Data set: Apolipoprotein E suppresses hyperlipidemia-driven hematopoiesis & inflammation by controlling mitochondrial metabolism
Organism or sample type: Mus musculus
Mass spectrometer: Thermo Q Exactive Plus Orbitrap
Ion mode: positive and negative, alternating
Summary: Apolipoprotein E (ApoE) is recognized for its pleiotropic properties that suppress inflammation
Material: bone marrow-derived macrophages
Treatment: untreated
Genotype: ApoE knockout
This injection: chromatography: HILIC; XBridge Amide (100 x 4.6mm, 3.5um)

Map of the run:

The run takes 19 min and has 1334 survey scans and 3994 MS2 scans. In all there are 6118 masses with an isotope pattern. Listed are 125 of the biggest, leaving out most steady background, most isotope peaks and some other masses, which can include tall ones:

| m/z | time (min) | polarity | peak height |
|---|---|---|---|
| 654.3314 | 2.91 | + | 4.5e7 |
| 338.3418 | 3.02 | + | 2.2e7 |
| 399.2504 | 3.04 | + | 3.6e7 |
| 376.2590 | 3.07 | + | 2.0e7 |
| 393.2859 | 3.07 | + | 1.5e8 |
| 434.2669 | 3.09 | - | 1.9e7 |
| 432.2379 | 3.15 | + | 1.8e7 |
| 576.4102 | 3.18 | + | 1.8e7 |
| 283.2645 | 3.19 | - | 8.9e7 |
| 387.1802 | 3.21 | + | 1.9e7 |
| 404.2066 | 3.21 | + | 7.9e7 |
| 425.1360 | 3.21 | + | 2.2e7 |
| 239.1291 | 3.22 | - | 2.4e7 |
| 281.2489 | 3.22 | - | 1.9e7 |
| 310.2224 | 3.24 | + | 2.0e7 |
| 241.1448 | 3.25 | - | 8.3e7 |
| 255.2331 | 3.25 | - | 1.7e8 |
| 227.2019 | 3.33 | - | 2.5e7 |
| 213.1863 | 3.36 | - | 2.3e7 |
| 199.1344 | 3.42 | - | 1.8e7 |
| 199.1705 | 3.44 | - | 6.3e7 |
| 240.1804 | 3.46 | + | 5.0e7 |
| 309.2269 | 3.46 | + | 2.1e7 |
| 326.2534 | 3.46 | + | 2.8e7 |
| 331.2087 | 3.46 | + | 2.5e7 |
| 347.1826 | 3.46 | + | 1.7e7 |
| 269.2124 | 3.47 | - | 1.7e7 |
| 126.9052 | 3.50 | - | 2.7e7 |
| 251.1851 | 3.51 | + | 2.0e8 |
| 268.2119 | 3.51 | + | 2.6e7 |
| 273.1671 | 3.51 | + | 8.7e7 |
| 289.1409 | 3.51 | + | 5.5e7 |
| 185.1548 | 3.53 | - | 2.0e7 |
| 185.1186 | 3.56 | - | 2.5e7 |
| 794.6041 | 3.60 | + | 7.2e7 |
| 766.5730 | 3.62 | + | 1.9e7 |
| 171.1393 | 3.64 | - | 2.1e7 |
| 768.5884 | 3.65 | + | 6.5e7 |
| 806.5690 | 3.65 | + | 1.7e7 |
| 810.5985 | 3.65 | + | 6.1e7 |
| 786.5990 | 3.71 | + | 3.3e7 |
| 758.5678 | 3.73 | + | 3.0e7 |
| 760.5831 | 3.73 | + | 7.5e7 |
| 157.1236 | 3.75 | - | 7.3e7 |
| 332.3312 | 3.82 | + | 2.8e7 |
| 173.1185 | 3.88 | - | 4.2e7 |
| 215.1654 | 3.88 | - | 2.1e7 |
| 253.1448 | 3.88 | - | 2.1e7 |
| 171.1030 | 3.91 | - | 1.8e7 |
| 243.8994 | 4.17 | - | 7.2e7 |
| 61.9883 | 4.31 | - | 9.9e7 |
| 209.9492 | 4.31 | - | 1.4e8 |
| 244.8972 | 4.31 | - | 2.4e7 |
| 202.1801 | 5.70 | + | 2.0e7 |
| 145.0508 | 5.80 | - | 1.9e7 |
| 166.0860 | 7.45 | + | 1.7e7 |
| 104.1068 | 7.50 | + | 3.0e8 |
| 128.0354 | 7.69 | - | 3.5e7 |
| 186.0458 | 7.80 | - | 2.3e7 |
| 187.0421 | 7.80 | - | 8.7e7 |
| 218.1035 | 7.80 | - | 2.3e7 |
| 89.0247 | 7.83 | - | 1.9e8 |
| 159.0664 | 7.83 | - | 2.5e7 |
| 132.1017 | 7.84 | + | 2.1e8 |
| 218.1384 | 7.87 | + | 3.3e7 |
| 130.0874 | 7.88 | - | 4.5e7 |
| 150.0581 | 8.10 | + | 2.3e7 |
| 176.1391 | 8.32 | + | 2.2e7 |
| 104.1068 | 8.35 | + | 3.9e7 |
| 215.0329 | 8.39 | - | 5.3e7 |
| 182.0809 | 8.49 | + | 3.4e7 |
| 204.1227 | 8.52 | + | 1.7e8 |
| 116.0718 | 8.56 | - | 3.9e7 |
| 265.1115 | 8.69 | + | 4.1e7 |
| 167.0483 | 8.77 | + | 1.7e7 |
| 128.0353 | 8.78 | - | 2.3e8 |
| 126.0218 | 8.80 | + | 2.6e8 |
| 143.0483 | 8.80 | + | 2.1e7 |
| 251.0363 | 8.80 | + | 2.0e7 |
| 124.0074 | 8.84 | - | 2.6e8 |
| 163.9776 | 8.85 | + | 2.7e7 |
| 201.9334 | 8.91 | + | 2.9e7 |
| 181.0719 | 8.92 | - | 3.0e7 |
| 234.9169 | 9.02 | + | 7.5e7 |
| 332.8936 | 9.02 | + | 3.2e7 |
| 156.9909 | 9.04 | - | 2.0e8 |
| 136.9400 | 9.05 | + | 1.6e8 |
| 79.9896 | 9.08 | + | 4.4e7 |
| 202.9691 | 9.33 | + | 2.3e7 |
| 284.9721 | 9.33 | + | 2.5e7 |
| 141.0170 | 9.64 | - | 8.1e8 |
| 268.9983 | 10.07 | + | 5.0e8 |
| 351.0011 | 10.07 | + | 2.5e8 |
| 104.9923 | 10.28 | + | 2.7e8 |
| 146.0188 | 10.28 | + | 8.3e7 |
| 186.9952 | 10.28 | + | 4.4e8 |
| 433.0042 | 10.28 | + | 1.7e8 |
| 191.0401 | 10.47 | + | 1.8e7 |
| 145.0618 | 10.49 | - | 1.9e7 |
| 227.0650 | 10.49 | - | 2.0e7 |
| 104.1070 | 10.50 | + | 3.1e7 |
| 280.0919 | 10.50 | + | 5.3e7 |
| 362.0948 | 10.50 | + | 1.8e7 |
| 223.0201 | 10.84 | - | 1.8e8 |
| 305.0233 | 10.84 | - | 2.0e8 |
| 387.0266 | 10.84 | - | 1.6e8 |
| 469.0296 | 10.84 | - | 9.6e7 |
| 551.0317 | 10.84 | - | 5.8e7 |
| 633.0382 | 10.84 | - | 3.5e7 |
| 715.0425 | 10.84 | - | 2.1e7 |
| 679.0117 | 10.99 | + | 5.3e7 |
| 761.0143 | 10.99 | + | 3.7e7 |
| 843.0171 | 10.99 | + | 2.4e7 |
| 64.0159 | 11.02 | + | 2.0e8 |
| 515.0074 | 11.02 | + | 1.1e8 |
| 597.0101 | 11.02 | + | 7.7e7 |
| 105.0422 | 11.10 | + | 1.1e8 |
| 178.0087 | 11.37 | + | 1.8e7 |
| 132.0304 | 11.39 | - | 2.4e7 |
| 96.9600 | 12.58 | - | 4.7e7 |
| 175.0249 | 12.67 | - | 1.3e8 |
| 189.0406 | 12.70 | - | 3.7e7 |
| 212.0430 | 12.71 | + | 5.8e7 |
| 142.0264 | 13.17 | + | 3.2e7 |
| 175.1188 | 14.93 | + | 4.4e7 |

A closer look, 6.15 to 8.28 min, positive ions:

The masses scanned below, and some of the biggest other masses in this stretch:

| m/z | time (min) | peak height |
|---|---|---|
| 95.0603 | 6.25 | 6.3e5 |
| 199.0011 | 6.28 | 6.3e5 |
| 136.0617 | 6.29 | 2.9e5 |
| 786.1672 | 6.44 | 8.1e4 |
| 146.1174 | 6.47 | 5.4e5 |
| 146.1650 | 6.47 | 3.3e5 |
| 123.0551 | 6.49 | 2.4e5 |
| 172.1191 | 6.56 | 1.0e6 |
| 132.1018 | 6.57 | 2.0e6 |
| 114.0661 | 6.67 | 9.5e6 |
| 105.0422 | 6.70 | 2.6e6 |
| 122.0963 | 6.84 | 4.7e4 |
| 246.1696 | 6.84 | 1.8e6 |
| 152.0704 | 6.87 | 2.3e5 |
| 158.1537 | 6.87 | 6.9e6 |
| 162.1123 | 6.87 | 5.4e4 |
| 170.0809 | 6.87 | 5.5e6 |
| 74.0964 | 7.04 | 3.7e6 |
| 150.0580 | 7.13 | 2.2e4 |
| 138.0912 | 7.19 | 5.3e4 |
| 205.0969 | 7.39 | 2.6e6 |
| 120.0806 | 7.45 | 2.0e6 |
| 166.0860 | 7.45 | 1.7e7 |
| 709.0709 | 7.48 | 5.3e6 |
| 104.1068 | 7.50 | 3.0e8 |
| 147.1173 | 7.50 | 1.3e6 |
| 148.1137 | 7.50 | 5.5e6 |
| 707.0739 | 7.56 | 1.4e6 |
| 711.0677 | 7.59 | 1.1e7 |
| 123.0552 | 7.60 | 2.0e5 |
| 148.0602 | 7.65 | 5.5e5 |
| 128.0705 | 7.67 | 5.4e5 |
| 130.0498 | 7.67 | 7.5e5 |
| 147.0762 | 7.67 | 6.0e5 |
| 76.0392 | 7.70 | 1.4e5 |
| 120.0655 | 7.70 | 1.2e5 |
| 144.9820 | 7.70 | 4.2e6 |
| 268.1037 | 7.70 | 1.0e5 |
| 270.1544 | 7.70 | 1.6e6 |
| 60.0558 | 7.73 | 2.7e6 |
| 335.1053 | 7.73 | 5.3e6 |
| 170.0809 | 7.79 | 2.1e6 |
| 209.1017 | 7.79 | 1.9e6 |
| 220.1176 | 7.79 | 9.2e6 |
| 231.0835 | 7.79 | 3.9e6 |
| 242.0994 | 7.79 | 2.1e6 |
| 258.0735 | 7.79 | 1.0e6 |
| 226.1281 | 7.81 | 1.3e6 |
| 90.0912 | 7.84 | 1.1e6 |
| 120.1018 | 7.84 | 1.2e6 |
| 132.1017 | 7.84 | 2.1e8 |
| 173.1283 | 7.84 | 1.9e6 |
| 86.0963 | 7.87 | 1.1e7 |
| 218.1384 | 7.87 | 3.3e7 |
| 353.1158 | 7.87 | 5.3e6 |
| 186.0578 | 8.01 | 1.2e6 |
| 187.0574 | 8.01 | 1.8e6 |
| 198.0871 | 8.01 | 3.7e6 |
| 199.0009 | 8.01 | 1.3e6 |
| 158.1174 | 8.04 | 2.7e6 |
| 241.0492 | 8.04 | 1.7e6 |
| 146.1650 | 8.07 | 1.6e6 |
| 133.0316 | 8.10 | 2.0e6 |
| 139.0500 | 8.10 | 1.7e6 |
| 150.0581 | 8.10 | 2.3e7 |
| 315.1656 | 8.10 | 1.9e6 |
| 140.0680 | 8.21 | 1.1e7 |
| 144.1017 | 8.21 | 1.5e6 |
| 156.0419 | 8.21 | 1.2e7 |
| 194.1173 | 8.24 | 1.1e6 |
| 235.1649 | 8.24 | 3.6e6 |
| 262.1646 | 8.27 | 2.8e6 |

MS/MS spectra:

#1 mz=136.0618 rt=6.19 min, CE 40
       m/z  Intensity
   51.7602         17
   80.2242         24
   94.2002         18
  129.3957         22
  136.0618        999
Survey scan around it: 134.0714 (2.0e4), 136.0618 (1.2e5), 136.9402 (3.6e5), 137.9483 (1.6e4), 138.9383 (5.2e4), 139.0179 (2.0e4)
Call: Best ion formula, uncertain: C5H6N5+. A better scan would help confirm this.

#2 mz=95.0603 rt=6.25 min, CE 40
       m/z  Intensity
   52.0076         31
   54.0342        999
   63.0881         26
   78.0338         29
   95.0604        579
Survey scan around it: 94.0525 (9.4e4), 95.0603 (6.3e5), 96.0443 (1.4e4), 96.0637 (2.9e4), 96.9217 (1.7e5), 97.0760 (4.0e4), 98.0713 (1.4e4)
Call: Ion formula C5H7N2+; adduct and structure open.
Peak assignments: 54.0342 C3H4N+ (C2H3N lost); 95.0604 C5H7N2+ (precursor)

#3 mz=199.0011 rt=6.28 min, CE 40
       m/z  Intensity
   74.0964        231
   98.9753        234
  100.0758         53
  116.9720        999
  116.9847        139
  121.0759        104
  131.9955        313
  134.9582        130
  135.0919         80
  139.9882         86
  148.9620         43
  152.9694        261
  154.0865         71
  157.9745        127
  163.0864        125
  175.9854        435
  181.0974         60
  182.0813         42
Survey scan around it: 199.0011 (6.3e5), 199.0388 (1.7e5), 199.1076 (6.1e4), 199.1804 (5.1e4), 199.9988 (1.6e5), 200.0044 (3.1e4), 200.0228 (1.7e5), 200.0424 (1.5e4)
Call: Likely inorganic or metal-containing ion.

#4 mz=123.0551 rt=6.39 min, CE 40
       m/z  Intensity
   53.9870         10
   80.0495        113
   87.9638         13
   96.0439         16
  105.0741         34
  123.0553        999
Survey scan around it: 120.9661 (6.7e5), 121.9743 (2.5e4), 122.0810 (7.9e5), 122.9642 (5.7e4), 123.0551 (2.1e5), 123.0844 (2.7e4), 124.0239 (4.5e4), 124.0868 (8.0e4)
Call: C6H7N2O+; most likely C6H6N2O as [M+H]+. No structure assigned.
Peak assignments: 80.0495 C5H6N+ (HNCO lost); 96.0439 C5H6NO+ (HCN lost); 123.0553 C6H7N2O+ (precursor)

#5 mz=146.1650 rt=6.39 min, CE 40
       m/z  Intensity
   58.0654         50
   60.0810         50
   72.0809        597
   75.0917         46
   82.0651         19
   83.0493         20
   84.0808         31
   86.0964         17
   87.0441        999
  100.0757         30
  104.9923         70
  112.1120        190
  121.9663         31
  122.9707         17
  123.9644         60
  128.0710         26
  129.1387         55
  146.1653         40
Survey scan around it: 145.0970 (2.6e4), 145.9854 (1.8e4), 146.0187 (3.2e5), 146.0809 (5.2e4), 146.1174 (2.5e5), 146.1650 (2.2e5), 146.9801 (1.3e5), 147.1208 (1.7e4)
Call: [M+H]+ of C7H19N3, probably spermidine, NCCCCNCCCN. Some main peaks are unassigned, so the spectrum may be mixed. The spectrum may be mixed.

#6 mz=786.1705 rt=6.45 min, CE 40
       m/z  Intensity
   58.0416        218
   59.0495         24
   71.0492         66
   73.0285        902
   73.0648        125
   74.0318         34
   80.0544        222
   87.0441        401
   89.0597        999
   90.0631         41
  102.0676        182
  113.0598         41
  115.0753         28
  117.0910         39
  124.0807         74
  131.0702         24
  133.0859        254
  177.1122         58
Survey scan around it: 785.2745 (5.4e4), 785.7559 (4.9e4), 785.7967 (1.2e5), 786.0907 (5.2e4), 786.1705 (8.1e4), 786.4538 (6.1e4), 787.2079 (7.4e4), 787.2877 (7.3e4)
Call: Small ions: 133.0859 C6H13O3+, 89.0597 C4H9O2+, 87.0441 C4H7O2+, 73.0648 C4H9O+, 73.0285 C3H5O2+, 71.0492 C4H7O+. The spectrum may be mixed.

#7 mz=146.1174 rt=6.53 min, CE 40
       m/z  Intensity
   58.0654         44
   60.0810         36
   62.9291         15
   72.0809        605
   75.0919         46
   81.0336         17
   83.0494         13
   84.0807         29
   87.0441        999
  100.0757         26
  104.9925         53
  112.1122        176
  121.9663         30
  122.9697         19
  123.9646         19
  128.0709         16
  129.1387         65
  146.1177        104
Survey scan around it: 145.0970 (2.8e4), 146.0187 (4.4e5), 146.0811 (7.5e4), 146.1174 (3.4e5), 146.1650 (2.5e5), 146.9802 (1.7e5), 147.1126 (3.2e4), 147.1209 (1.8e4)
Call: Ion formula C7H16NO2+; adduct and structure open.
Peak assignments: 58.0654 C3H8N+ (C4H8O2 lost); 72.0809 C4H10N+ (C3H6O2 lost); 87.0441 C4H7O2+ (C3H9N lost); 146.1177 C7H16NO2+ (precursor)

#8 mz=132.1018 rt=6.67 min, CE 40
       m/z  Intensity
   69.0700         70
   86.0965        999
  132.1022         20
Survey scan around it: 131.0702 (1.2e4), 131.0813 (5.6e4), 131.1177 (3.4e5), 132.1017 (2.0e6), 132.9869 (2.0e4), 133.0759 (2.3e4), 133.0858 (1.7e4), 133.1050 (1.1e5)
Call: Tentatively Isoleucine, CCC(C)C(N)C(=O)O or a related isomer (C6H13NO2, [M+H]+). Class: Carboxylic acids and derivatives.
Candidates for C6H13NO2 [M+H]+, with the chance of each: Isoleucine, CCC(C)C(N)C(=O)O, p=32%; Leucine, CC(C)CC(N)C(=O)O, p=9%; Norleucine, CCCCC(N)C(=O)O, p=3%; other, p=56%
Peak assignments: 69.0700 C5H9+ (CH5NO2 lost); 86.0965 C5H12N+ (CH2O2 lost); 132.1022 C6H14NO2+ (precursor)

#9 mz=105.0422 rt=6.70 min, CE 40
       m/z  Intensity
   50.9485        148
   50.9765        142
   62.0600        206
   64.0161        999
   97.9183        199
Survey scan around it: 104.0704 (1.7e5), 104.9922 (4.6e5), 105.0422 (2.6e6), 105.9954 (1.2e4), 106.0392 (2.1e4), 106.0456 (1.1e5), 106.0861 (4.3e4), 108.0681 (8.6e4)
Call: Best ion formula, uncertain: C4H6N2Na+.
Peak assignments: 64.0161 C2H3NNa+ (C2H3N lost)

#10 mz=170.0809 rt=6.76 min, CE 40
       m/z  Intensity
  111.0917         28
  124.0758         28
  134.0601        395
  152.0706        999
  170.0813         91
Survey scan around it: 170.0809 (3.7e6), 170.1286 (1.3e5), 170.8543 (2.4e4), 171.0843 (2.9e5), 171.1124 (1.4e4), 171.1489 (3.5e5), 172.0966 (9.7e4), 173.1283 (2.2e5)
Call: Likely pyridoxine, Cc1ncc(CO)c(CO)c1O or a close isomer (C8H11NO3, [M+H]+). Class: Pyridines and derivatives.
Candidates for C8H11NO3 [M+H]+, with the chance of each: pyridoxine, Cc1ncc(CO)c(CO)c1O, p=46%; other, p=54%
Peak assignments: 134.0601 C8H8NO+ (2 H2O lost); 152.0706 C8H10NO2+ (H2O lost); 170.0813 C8H12NO3+ (precursor)

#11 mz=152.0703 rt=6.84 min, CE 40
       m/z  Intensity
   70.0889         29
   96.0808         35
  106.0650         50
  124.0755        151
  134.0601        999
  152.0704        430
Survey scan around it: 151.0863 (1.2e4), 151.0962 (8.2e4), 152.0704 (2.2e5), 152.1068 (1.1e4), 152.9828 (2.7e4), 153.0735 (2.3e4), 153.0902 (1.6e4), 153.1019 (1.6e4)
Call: Elutes with scan 10, and together they fit one molecule, C8H11NO3, as [M+H]+ there and [M+H-H2O]+ here. So this ion is probably C8H10NO2+.
Peak assignments: 106.0650 C7H8N+ (CH2O2 lost); 124.0755 C7H10NO+ (CO lost); 134.0601 C8H8NO+ (H2O lost); 152.0704 C8H10NO2+ (precursor)

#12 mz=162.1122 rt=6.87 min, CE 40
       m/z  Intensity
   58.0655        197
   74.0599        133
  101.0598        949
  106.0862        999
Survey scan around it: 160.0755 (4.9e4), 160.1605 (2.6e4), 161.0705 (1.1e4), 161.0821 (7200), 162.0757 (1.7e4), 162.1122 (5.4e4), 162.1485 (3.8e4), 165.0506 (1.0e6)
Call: Best ion formula, uncertain: C7H16NO3+. The spectrum may be mixed.
Peak assignments: 58.0655 C3H8N+ (C4H8O3 lost); 74.0599 C3H8NO+ (C4H8O2 lost); 101.0598 C5H9O2+ (C2H7NO lost); 106.0862 C4H12NO2+ (C3H4O lost)

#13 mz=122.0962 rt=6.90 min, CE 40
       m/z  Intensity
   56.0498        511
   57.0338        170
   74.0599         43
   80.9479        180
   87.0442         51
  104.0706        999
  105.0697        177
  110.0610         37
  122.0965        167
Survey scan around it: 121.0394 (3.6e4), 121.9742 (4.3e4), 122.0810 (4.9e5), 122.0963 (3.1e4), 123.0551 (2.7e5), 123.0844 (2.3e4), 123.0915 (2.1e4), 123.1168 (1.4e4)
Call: Ion formula C8H12N+; adduct and structure open. The spectrum may be mixed.

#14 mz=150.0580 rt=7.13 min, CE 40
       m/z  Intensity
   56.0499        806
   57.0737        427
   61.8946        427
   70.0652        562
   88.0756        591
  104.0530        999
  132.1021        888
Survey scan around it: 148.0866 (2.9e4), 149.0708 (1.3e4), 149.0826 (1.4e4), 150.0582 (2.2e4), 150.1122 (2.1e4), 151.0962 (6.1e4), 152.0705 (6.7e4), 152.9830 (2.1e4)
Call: [M+H]+ of C5H11NO2S, probably Methionine, CSCCC(N)C(=O)O. Class: Carboxylic acids and derivatives.
Candidates for C5H11NO2S [M+H]+, with the chance of each: Methionine, CSCCC(N)C(=O)O, p=78%; other, p=22%
Peak assignments: 56.0499 C3H6N+ (C2H6O2S lost); 70.0652 C4H8N+ (CH4O2S lost); 88.0756 C4H10NO+ (CH2OS lost); 104.0530 C4H10NS+ (CH2O2 lost)

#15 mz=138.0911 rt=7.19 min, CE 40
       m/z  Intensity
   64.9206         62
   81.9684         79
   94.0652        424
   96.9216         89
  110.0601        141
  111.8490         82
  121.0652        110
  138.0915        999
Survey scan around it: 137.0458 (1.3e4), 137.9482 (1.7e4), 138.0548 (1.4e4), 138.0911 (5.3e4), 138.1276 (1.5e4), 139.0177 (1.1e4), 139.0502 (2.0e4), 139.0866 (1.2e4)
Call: Best ion formula, uncertain: C8H12NO+.
Peak assignments: 94.0652 C6H8N+ (C2H4O lost); 110.0601 C6H8NO+ (C2H4 lost); 121.0652 C8H9O+ (NH3 lost); 138.0915 C8H12NO+ (precursor)

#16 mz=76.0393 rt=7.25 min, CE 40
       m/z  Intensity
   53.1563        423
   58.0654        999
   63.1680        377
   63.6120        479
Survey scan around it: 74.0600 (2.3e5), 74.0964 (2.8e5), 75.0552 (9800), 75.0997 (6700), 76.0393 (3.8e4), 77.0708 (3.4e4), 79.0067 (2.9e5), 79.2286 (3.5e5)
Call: Best ion formula, uncertain: C2H6NO2+. A better scan would help confirm this. Some main peaks are unassigned, so the spectrum may be mixed.

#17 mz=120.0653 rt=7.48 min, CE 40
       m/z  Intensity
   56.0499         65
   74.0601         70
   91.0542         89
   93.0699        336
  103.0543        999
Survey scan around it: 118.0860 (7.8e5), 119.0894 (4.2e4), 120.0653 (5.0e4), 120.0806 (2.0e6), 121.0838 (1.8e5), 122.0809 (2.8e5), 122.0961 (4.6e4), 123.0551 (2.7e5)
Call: Ion formula C4H10NO3+; adduct and structure open. The spectrum may be mixed.

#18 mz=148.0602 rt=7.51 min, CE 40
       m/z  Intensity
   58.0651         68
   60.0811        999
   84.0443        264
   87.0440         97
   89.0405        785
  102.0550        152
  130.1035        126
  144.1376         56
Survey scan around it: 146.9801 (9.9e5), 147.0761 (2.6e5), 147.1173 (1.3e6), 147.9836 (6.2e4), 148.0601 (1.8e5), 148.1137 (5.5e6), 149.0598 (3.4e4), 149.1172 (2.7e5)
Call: [M+H]+ of C5H9NO4, probably glutamic acid, NC(CCC(=O)O)C(=O)O. Class: Carboxylic acids and derivatives. The spectrum may be mixed.
Candidates for C5H9NO4 [M+H]+, with the chance of each: glutamic acid, NC(CCC(=O)O)C(=O)O, p=84%; other, p=16%
Peak assignments: 58.0651 C3H8N+ (C2H2O4 lost); 60.0811 C3H10N+ (C2O4 lost); 84.0443 C4H6NO+ (CH2O2 + H2O lost); 87.0440 C4H7O2+ (CH3NO2 lost); 102.0550 C4H8NO2+ (CH2O2 lost)

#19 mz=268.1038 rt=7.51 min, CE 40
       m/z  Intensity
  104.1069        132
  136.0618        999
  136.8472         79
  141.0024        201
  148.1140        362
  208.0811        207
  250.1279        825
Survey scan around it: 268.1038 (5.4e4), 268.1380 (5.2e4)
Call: Best ion formula, uncertain: C10H14N5O4+. Some main peaks are unassigned, so the spectrum may be mixed.

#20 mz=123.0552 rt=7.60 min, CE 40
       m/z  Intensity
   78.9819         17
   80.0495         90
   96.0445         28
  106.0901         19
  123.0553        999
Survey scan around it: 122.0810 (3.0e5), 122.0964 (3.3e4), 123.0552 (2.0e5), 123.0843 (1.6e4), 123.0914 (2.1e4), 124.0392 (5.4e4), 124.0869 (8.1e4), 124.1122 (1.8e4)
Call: C6H7N2O+; most likely C6H6N2O as [M+H]+. No structure assigned.
Peak assignments: 80.0495 C5H6N+ (HNCO lost); 96.0445 C5H6NO+ (HCN lost); 123.0553 C6H7N2O+ (precursor)

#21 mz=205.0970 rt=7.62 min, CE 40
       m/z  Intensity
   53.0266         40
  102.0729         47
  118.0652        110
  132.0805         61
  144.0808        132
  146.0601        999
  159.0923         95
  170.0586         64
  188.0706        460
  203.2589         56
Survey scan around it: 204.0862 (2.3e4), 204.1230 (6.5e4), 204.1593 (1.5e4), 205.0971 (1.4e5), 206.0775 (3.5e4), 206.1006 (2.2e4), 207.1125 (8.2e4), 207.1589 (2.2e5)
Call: Tryptophan, C11H12N2O2, [M+H]+, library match (level 2). SMILES NC(Cc1c[nH]c2ccccc12)C(=O)O The spectrum does not separate it from O=C(O)CNCc1c[nH]c2ccccc12. (Organoheterocyclic compounds > Indoles and derivatives).
Peak assignments: 118.0652 C8H8N+ (C3H5NO2 lost); 132.0805 C9H10N+ (C2H3NO2 lost); 144.0808 C10H10N+ (CH3NO2 lost); 146.0601 C9H8NO+ (C2H5NO lost); 159.0923 C10H11N2+ (CH2O2 lost); 188.0706 C11H10NO2+ (NH3 lost)

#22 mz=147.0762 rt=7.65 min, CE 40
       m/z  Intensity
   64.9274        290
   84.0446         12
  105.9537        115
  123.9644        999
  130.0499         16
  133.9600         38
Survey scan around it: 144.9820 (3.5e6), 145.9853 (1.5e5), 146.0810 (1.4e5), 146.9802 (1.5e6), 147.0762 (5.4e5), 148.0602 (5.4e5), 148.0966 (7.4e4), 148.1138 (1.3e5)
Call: Ion formula C5H11N2O3+; adduct and structure open. Some main peaks are unassigned, so the spectrum may be mixed. The spectrum may be mixed.

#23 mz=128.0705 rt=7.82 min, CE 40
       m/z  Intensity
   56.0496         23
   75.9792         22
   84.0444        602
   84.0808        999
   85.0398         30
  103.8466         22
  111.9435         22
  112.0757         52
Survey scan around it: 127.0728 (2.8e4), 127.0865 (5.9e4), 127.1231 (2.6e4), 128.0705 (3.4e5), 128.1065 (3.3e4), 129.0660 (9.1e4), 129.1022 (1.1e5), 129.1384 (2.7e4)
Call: Best ion formula, uncertain: C6H10NO2+.
Peak assignments: 84.0444 C4H6NO+ (C2H4O lost); 84.0808 C5H10N+ (CO2 lost)

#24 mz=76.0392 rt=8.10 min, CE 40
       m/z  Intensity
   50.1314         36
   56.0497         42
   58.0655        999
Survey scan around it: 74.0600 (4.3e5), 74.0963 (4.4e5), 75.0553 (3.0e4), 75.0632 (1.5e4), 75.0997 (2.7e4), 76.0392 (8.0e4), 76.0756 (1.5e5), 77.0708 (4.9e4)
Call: Ion formula C2H6NO2+; adduct and structure open. Some main peaks are unassigned, so the spectrum may be mixed. The spectrum may be mixed.

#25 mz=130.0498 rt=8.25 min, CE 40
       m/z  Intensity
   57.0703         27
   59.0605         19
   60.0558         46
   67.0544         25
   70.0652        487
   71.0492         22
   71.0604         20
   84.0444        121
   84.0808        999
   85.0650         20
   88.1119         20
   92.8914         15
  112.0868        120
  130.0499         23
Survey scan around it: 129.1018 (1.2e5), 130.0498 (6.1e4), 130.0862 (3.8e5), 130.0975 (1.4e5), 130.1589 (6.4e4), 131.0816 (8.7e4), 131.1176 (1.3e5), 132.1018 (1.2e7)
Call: Best ion formula, uncertain: C5H8NO3+. Some main peaks are unassigned, so the spectrum may be mixed. The spectrum may be mixed.

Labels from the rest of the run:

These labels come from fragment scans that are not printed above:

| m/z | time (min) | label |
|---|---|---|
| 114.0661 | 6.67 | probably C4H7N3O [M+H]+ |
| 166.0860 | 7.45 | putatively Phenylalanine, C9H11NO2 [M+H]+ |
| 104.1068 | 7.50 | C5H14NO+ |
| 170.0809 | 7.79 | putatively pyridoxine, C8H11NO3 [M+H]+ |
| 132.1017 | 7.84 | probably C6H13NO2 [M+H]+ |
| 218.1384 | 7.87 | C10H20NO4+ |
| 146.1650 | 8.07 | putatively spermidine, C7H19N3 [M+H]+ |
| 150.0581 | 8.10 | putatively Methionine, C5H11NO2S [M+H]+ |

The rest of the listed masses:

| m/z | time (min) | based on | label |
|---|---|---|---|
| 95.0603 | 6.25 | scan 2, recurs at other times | C5H7N2+ (perhaps background, or a peak's tail) |
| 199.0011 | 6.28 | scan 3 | probably an inorganic or metal-containing ion |
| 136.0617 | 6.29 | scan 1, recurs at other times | tentatively C5H6N5+ (perhaps background, or a peak's tail) |
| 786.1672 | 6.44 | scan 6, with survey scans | probably an isotope peak of 785.6671 |
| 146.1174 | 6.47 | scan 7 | C7H16NO2+ |
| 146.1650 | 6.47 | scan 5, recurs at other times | likely spermidine, C7H19N3 [M+H]+ (the spectrum may be mixed) (perhaps background, or a peak's tail) |
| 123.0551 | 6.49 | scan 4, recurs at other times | probably C6H6N2O [M+H]+ (perhaps background, or a peak's tail) |
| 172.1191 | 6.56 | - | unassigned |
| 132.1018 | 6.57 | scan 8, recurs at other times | tentatively Isoleucine or an isomer, C6H13NO2 [M+H]+ (perhaps background, or a peak's tail) |
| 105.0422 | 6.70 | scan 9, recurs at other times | tentatively C4H6N2Na+ (perhaps background, or a peak's tail) |
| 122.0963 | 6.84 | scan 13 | probably C8H12N+ (the spectrum may be mixed) |
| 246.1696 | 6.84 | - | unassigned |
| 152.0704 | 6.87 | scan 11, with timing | probably [M+H-H2O]+ of the molecule that gives 170.0809 (likely pyridoxine or an isomer) |
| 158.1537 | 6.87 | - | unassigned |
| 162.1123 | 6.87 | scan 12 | tentatively C7H16NO3+ (the spectrum may be mixed) |
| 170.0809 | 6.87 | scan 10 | likely pyridoxine or an isomer, C8H11NO3 [M+H]+ |
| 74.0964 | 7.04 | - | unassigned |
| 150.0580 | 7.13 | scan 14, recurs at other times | likely Methionine, C5H11NO2S [M+H]+ (perhaps background, or a peak's tail) |
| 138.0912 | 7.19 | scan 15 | tentatively C8H12NO+ |
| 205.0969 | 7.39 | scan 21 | putatively Tryptophan or an isomer, C11H12N2O2 [M+H]+ |
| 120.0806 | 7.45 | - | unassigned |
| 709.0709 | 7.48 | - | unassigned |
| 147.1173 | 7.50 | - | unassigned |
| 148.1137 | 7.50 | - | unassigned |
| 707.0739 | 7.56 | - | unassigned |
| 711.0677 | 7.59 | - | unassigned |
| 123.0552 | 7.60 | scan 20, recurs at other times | probably C6H6N2O [M+H]+ (perhaps background, or a peak's tail) |
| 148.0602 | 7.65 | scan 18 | likely glutamic acid, C5H9NO4 [M+H]+ (the spectrum may be mixed) |
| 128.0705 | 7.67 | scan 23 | tentatively C6H10NO2+ |
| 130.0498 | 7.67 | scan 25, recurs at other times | tentatively C5H8NO3+ (the spectrum may be mixed) (perhaps background, or a peak's tail) |
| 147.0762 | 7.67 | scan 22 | probably C5H11N2O3+ (the spectrum may be mixed) |
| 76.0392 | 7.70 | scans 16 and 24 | tentatively C2H6NO2+ (the spectrum may be mixed) |
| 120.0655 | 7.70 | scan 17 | probably C4H10NO3+ (the spectrum may be mixed) |
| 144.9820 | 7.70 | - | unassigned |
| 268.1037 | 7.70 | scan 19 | tentatively C10H14N5O4+ (the spectrum may be mixed) |
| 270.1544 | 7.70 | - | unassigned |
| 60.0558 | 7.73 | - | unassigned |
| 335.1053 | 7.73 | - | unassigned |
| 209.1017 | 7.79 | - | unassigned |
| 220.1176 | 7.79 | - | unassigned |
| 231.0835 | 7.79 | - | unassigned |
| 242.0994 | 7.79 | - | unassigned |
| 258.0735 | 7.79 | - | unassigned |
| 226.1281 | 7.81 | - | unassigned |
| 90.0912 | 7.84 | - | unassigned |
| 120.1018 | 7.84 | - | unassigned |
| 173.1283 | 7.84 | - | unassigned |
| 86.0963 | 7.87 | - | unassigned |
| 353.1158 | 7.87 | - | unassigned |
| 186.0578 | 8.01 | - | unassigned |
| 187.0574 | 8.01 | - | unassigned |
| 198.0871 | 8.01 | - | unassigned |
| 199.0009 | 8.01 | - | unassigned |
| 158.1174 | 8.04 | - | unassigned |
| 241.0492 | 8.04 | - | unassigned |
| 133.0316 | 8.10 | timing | probably [M+H-NH3]+ of the molecule that gives 150.0581 (putatively Methionine) |
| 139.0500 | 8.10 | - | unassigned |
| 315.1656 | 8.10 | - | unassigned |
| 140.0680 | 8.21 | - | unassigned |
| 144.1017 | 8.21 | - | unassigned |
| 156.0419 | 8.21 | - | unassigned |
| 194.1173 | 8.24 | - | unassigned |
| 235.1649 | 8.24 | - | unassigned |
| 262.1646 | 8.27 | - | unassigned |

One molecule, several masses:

- At 6.87 min, 2 masses probably come from one molecule, likely pyridoxine or an isomer (C8H11NO3): 170.0809 [M+H]+ and 152.0704 [M+H-H2O]+.
- At 8.10 min, 2 masses probably come from one molecule, putatively Methionine (C5H11NO2S): 150.0581 [M+H]+ and 133.0316 [M+H-NH3]+.